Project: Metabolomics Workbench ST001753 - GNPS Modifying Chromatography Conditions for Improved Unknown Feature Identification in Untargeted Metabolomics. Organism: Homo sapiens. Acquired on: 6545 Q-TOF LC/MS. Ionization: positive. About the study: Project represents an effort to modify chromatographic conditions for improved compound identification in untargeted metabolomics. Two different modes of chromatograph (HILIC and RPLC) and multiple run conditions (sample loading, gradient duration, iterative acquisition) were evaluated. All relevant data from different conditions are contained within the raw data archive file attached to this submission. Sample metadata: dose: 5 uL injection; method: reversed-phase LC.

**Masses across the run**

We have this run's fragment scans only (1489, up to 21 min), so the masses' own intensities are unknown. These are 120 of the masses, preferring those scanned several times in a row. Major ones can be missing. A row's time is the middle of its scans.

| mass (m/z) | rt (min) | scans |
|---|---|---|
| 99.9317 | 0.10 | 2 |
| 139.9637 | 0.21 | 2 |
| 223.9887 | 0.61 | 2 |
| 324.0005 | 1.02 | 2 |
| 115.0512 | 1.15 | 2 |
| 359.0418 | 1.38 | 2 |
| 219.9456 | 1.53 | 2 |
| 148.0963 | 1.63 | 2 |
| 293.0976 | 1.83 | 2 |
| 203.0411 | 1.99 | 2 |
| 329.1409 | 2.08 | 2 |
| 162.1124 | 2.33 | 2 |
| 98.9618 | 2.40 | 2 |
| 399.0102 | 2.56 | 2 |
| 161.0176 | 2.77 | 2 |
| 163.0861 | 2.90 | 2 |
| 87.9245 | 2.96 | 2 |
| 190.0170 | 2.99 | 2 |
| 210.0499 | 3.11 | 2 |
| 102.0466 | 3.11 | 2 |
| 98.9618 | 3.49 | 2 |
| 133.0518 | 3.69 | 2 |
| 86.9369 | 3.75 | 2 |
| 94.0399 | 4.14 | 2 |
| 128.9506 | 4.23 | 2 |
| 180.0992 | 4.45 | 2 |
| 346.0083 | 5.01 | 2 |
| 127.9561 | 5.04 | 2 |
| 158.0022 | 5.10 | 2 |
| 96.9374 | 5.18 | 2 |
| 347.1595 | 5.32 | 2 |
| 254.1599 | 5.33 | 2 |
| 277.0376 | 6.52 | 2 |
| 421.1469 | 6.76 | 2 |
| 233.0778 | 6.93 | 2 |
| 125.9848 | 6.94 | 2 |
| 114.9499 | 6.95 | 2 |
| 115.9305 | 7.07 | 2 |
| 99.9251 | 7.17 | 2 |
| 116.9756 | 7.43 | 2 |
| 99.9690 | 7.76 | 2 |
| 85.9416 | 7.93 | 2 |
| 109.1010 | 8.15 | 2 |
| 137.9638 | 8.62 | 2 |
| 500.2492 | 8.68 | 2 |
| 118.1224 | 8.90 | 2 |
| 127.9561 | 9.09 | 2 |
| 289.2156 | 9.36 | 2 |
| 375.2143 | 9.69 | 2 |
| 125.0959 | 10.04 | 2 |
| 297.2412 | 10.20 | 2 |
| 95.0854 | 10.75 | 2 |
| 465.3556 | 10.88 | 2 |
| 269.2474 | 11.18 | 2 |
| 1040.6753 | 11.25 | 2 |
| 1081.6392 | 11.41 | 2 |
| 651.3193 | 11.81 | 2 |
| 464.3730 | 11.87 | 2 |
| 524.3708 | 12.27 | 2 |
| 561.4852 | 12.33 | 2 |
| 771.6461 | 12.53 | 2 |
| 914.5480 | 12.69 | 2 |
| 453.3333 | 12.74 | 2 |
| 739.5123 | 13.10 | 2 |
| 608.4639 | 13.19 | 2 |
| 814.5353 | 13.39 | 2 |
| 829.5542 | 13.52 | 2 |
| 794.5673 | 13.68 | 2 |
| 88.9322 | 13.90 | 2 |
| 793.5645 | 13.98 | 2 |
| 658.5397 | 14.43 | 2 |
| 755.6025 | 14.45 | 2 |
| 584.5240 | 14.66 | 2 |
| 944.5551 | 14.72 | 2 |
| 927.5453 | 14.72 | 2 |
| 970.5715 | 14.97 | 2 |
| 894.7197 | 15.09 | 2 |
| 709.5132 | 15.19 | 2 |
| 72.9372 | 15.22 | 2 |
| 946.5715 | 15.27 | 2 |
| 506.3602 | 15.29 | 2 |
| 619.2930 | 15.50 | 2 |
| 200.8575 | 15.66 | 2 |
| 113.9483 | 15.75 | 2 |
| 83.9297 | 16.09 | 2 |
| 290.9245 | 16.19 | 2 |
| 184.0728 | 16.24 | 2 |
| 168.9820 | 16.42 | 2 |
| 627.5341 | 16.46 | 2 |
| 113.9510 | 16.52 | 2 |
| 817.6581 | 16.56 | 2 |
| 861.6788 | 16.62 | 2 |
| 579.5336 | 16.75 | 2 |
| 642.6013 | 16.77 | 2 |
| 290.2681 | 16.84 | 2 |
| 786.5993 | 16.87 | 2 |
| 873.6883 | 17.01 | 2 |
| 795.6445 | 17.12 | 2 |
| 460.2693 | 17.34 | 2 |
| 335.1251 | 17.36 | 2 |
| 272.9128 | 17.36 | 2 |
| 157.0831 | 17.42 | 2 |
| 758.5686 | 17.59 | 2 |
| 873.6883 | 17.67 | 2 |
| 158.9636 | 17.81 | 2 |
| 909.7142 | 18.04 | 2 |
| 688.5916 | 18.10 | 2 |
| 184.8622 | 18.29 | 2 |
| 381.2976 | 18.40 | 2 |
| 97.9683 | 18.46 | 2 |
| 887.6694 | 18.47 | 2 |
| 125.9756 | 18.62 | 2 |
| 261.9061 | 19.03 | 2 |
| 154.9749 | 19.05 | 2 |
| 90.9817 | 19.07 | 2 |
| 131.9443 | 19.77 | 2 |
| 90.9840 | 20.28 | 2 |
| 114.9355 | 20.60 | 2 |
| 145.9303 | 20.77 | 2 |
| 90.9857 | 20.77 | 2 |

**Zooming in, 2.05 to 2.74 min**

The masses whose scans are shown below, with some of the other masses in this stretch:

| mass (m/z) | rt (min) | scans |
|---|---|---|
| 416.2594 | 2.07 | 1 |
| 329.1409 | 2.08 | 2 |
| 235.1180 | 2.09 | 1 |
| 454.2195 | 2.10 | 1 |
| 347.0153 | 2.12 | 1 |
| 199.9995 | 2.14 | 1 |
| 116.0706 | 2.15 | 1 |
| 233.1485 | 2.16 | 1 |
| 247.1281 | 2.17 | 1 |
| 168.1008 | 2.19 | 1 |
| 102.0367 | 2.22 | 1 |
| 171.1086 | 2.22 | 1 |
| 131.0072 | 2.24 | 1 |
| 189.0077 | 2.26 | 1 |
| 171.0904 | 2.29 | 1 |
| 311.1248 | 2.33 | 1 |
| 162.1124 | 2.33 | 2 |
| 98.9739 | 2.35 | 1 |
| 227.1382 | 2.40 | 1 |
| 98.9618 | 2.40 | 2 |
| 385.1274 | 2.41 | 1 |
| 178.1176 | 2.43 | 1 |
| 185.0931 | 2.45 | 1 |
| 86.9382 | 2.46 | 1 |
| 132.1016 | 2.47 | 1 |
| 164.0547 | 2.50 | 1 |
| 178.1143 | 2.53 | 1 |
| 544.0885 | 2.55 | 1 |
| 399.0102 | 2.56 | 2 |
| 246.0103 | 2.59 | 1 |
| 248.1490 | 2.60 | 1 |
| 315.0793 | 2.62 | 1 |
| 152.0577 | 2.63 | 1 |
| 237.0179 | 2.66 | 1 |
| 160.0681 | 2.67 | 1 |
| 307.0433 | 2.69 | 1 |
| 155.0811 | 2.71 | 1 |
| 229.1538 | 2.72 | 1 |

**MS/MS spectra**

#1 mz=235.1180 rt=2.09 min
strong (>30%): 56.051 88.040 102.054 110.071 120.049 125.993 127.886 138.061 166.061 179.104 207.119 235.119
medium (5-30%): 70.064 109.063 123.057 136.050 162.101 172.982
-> Low-mass fragments fit 102.054 C4H8NO2+, 88.040 C3H6NO2+, 70.064 C4H8N+. Possible markers: 70.064 (proline immonium).

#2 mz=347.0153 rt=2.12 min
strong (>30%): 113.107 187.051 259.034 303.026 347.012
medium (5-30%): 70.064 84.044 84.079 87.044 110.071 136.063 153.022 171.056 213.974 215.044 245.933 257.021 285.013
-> Precursor loses CO2 to 303.026. Low-mass fragments fit 113.107 C6H13N2+, 87.044 C4H7O2+, 84.079 C5H10N+, 70.064 C4H8N+.

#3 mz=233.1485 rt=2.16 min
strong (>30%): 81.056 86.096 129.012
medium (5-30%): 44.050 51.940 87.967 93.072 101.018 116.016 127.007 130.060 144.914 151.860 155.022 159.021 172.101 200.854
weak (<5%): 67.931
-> Low-mass fragments fit 86.096 C5H12N+, 44.050 C2H6N+. Possible markers: 86.096 (leucine or isoleucine immonium).

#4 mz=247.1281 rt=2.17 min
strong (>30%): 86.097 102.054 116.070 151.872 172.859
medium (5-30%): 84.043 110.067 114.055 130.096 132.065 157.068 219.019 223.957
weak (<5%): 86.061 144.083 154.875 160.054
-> Tentative composition C10H19N2O5+.

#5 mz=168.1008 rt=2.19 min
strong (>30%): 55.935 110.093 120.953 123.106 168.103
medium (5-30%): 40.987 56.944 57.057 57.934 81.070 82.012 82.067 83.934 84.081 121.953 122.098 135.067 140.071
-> Tentative composition C9H14NO2+. The call may need more than this one scan.

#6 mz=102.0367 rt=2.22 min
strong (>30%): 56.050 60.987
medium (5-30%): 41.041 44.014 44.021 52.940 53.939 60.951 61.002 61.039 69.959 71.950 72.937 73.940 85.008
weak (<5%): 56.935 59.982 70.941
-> Tentative composition C4H8NS+. Possibly formed in the source. Some main peaks are unassigned, so the spectrum may be mixed.

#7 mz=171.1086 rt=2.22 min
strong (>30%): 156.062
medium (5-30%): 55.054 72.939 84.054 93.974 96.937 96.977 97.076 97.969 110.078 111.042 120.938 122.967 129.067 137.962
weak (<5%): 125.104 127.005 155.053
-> Unknown.

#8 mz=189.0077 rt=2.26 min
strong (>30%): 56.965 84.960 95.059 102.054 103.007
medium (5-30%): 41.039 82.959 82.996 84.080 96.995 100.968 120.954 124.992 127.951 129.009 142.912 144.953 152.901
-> Precursor loses CH2O2 + H2O to 124.992, C3H2O3 to 103.007, C5H8O4 to 56.965. Low-mass fragments fit 41.039 C3H5+.

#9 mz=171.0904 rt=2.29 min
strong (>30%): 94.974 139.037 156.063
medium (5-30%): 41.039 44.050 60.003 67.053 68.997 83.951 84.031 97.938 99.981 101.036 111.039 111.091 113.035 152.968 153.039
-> Low-mass fragments fit 44.050 C2H6N+, 41.039 C3H5+.

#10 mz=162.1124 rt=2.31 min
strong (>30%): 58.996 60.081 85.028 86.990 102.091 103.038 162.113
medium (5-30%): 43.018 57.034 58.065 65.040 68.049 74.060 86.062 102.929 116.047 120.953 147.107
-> Ion formula C7H16NO3+; adduct and structure open. Estimated probability 1.00.
Assigned peaks:
  m/z 43.018 C2H3O+ loss of C5H13NO2
  m/z 57.034 C3H5O+ loss of C4H11NO2
  m/z 58.065 C3H8N+ loss of C4H8O3
  m/z 60.081 C3H10N+ loss of C4H6O3
  m/z 68.049 C4H6N+
  m/z 74.060 C3H8NO+ loss of C4H8O2
  m/z 85.028 C4H5O2+
  m/z 102.091 C5H12NO+ loss of C2H4O2
  m/z 103.038 C4H7O3+ loss of C3H9N
  m/z 162.113 C7H16NO3+ precursor

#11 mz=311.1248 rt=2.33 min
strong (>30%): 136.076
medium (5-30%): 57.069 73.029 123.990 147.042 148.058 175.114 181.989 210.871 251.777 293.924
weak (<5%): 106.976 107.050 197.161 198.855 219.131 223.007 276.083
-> C14H19N2O6+; most likely C14H18N2O6 as [M+H]+. No structure assigned. Estimated probability 0.85.
Ranked candidates for C14H18N2O6 [M+H]+:
  tyrosylglutamic acid, NC(Cc1ccc(O)cc1)C(=O)NC(CCC(=O)O)C(=O)O, p=0.45
  COC(=O)C(Cc1ccc(O)cc1)NC(=O)C(N)CC(=O)O, p=0.05
  not listed, p=0.50
Assigned peaks:
  m/z 57.069 C4H9+
  m/z 73.029 C3H5O2+
  m/z 107.050 C7H7O+
  m/z 136.076 C8H10NO+ loss of C6H9NO5

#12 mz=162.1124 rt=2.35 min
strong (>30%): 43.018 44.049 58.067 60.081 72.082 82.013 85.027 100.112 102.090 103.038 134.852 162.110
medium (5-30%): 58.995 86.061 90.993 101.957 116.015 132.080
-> Precursor loses C3H9N to 103.038. Formula candidates: C7H16NO3+, score 0.56. If C7H16NO3+: assigned ions: 103.038 C4H7O3+, 100.112 C6H14N+, 86.061 C4H8NO+, 85.027 C4H5O2+, 72.082 C4H10N+, 60.081 C3H10N+, 44.049 C2H6N+, 43.018 C2H3O+. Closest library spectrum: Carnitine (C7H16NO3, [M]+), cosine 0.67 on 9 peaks; too weak to name it.

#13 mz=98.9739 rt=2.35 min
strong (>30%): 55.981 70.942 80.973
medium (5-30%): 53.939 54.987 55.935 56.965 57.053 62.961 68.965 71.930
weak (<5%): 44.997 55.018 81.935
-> Likely inorganic or metal-containing ion. Estimated probability 0.80.

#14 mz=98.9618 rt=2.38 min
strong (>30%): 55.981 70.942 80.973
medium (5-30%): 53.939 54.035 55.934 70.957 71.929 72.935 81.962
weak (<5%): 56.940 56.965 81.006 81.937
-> Likely inorganic or metal-containing ion. Estimated probability 0.80.

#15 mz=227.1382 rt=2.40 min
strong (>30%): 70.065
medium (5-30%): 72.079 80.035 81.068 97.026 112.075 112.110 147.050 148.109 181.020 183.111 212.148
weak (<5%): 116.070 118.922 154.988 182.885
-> Tentative composition C11H19N2O3+. Estimated probability 0.63.
Assigned peaks:
  m/z 70.065 C4H8N+ loss of C7H11NO3
  m/z 80.035 CH6NO3+ loss of C10H13N
  m/z 112.075 C6H10NO+ loss of C5H9NO2

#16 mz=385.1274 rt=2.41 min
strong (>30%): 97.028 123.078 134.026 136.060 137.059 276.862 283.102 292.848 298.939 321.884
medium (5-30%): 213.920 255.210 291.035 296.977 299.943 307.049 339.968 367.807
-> [M+H]+ of C14H20N6O5S; best candidate, uncertain: S-adenosylhomocysteine, Nc1ncnc2c1ncn2C1OC(CSCCC(N)C(=O)O)C(O)C1O. Estimated probability 0.57. Likely class: 5'-deoxyribonucleosides.
Ranked candidates for C14H20N6O5S [M+H]+:
  S-adenosylhomocysteine, Nc1ncnc2c1ncn2C1OC(CSCCC(N)C(=O)O)C(O)C1O, p=0.57
  Nc1ncnc2c1ncn2C1OC(CNC(CCS)C(=O)O)C(O)C1O, p=0.03
  not listed, p=0.40
Assigned peaks:
  m/z 97.028 C5H5O2+
  m/z 123.078 C6H9N3+•
  m/z 134.026 C4H8NO2S+
  m/z 136.060 C4H10NO4+
  m/z 283.102 C11H15N4O5+ loss of C3H6N2S
  m/z 307.049 C12H11N4O4S+

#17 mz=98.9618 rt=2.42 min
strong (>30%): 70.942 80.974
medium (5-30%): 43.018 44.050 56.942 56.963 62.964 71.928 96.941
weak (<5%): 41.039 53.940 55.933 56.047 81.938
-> Likely inorganic or metal-containing ion. Estimated probability 0.80.

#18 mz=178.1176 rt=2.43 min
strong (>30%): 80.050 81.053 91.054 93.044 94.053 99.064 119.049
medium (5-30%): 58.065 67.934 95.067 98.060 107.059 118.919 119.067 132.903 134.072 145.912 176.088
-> Low-mass fragments fit 58.065 C3H8N+.

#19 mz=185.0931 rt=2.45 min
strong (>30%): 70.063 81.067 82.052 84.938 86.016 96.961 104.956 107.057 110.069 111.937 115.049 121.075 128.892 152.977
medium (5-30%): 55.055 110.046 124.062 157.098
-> Tentative composition C8H13N2O3+. The call may need more than this one scan.

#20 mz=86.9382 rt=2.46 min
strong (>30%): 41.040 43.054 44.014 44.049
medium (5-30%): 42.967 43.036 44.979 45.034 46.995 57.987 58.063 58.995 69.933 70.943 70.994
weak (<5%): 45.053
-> Not annotated.

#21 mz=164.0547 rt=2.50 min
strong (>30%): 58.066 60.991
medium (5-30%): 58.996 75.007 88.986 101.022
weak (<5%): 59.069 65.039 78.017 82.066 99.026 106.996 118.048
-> Formula candidates: C5H10NO5+, score 0.90. If C5H10NO5+: fragments: 106.996 C2H3O5+, 101.022 C4H5O3+, 88.986 C2HO4+, 75.007 C2H3O3+, 60.991 CHO3+, 58.066 C3H8N+.

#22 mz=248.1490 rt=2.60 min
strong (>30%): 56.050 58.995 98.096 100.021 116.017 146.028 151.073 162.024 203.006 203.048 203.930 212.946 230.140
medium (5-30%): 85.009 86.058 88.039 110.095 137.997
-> Tentative composition C11H22NO5+. Some main peaks are unassigned, so the spectrum may be mixed.

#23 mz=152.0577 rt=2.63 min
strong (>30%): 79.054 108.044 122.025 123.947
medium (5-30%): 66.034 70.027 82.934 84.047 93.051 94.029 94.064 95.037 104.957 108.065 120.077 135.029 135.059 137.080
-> Low-mass fragments fit 94.029 C5H4NO+.

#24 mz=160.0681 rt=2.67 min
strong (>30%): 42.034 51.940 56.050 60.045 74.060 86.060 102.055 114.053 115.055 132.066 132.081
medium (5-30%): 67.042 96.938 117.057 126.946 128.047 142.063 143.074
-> Low-mass fragments fit 86.060 C4H8NO+, 60.045 C2H6NO+.

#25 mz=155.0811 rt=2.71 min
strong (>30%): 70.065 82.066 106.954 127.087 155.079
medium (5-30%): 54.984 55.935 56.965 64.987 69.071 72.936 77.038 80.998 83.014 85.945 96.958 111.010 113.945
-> Ion formula C7H11N2O2+; adduct and structure open. Estimated probability 1.00. Likely class: Carboxylic acids and derivatives.
Ranked candidates for C7H10N2O2 [M+H]+:
  Cyclo-prolylglycine, O=C1NCC(=O)N2CCCC12, p=0.25
  3-propylidenepiperazine-2,5-dione, CCC=C1NC(=O)CNC1=O, p=0.05
  6,7,8,8a-tetrahydro-4H-pyrrolo[1,2-a]pyrazine-1,3-dione, O=C1CN2CCCC2C(=O)N1, p=0.04
  not listed, p=0.66
Assigned peaks:
  m/z 69.071 C5H9+ loss of C2H2N2O2
  m/z 70.065 C4H8N+ loss of C3H3NO2
  m/z 77.038 C6H5+ loss of CH6N2O2
  m/z 80.998 C4HO2+ loss of C3H10N2
  m/z 82.066 C5H8N+ loss of C2H3NO2
  m/z 127.087 C6H11N2O+ loss of CO

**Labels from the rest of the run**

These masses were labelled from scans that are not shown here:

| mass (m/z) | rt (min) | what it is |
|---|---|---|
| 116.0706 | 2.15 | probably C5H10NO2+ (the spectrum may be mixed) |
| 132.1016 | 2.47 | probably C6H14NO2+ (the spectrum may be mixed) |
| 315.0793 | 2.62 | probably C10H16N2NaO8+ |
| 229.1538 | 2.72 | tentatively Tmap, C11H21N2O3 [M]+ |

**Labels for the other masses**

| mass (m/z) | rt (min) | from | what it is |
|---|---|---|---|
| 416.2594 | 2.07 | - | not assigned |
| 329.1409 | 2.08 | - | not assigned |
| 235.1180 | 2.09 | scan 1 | not assigned |
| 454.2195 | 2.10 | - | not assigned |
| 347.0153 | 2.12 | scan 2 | not assigned |
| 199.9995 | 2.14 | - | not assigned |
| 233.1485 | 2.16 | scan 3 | not assigned |
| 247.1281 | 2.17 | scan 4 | tentatively C10H19N2O5+ |
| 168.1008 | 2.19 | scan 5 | tentatively C9H14NO2+ |
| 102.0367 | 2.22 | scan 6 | tentatively C4H8NS+ (the spectrum may be mixed) |
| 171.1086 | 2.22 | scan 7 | not assigned |
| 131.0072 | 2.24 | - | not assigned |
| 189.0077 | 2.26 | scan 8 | not assigned |
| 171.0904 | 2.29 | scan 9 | not assigned |
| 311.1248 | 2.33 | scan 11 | probably C14H18N2O6 [M+H]+ |
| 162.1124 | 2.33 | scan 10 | C7H16NO3+ |
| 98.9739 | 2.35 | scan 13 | probably an inorganic or metal-containing ion |
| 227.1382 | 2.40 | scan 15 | tentatively C11H19N2O3+ |
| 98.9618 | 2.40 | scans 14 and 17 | probably an inorganic or metal-containing ion |
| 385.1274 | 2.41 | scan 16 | tentatively S-adenosylhomocysteine, C14H20N6O5S [M+H]+ |
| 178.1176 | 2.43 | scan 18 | not assigned |
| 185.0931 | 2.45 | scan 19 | tentatively C8H13N2O3+ |
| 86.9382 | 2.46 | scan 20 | not assigned |
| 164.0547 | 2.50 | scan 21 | not assigned |
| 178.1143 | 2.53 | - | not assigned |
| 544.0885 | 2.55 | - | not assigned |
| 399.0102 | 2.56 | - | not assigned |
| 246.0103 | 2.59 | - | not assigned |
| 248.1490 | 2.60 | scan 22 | tentatively C11H22NO5+ (the spectrum may be mixed) |
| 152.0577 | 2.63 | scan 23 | not assigned |
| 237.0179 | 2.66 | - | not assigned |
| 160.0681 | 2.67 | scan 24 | not assigned |
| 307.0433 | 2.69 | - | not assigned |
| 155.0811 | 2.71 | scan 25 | C7H11N2O2+ |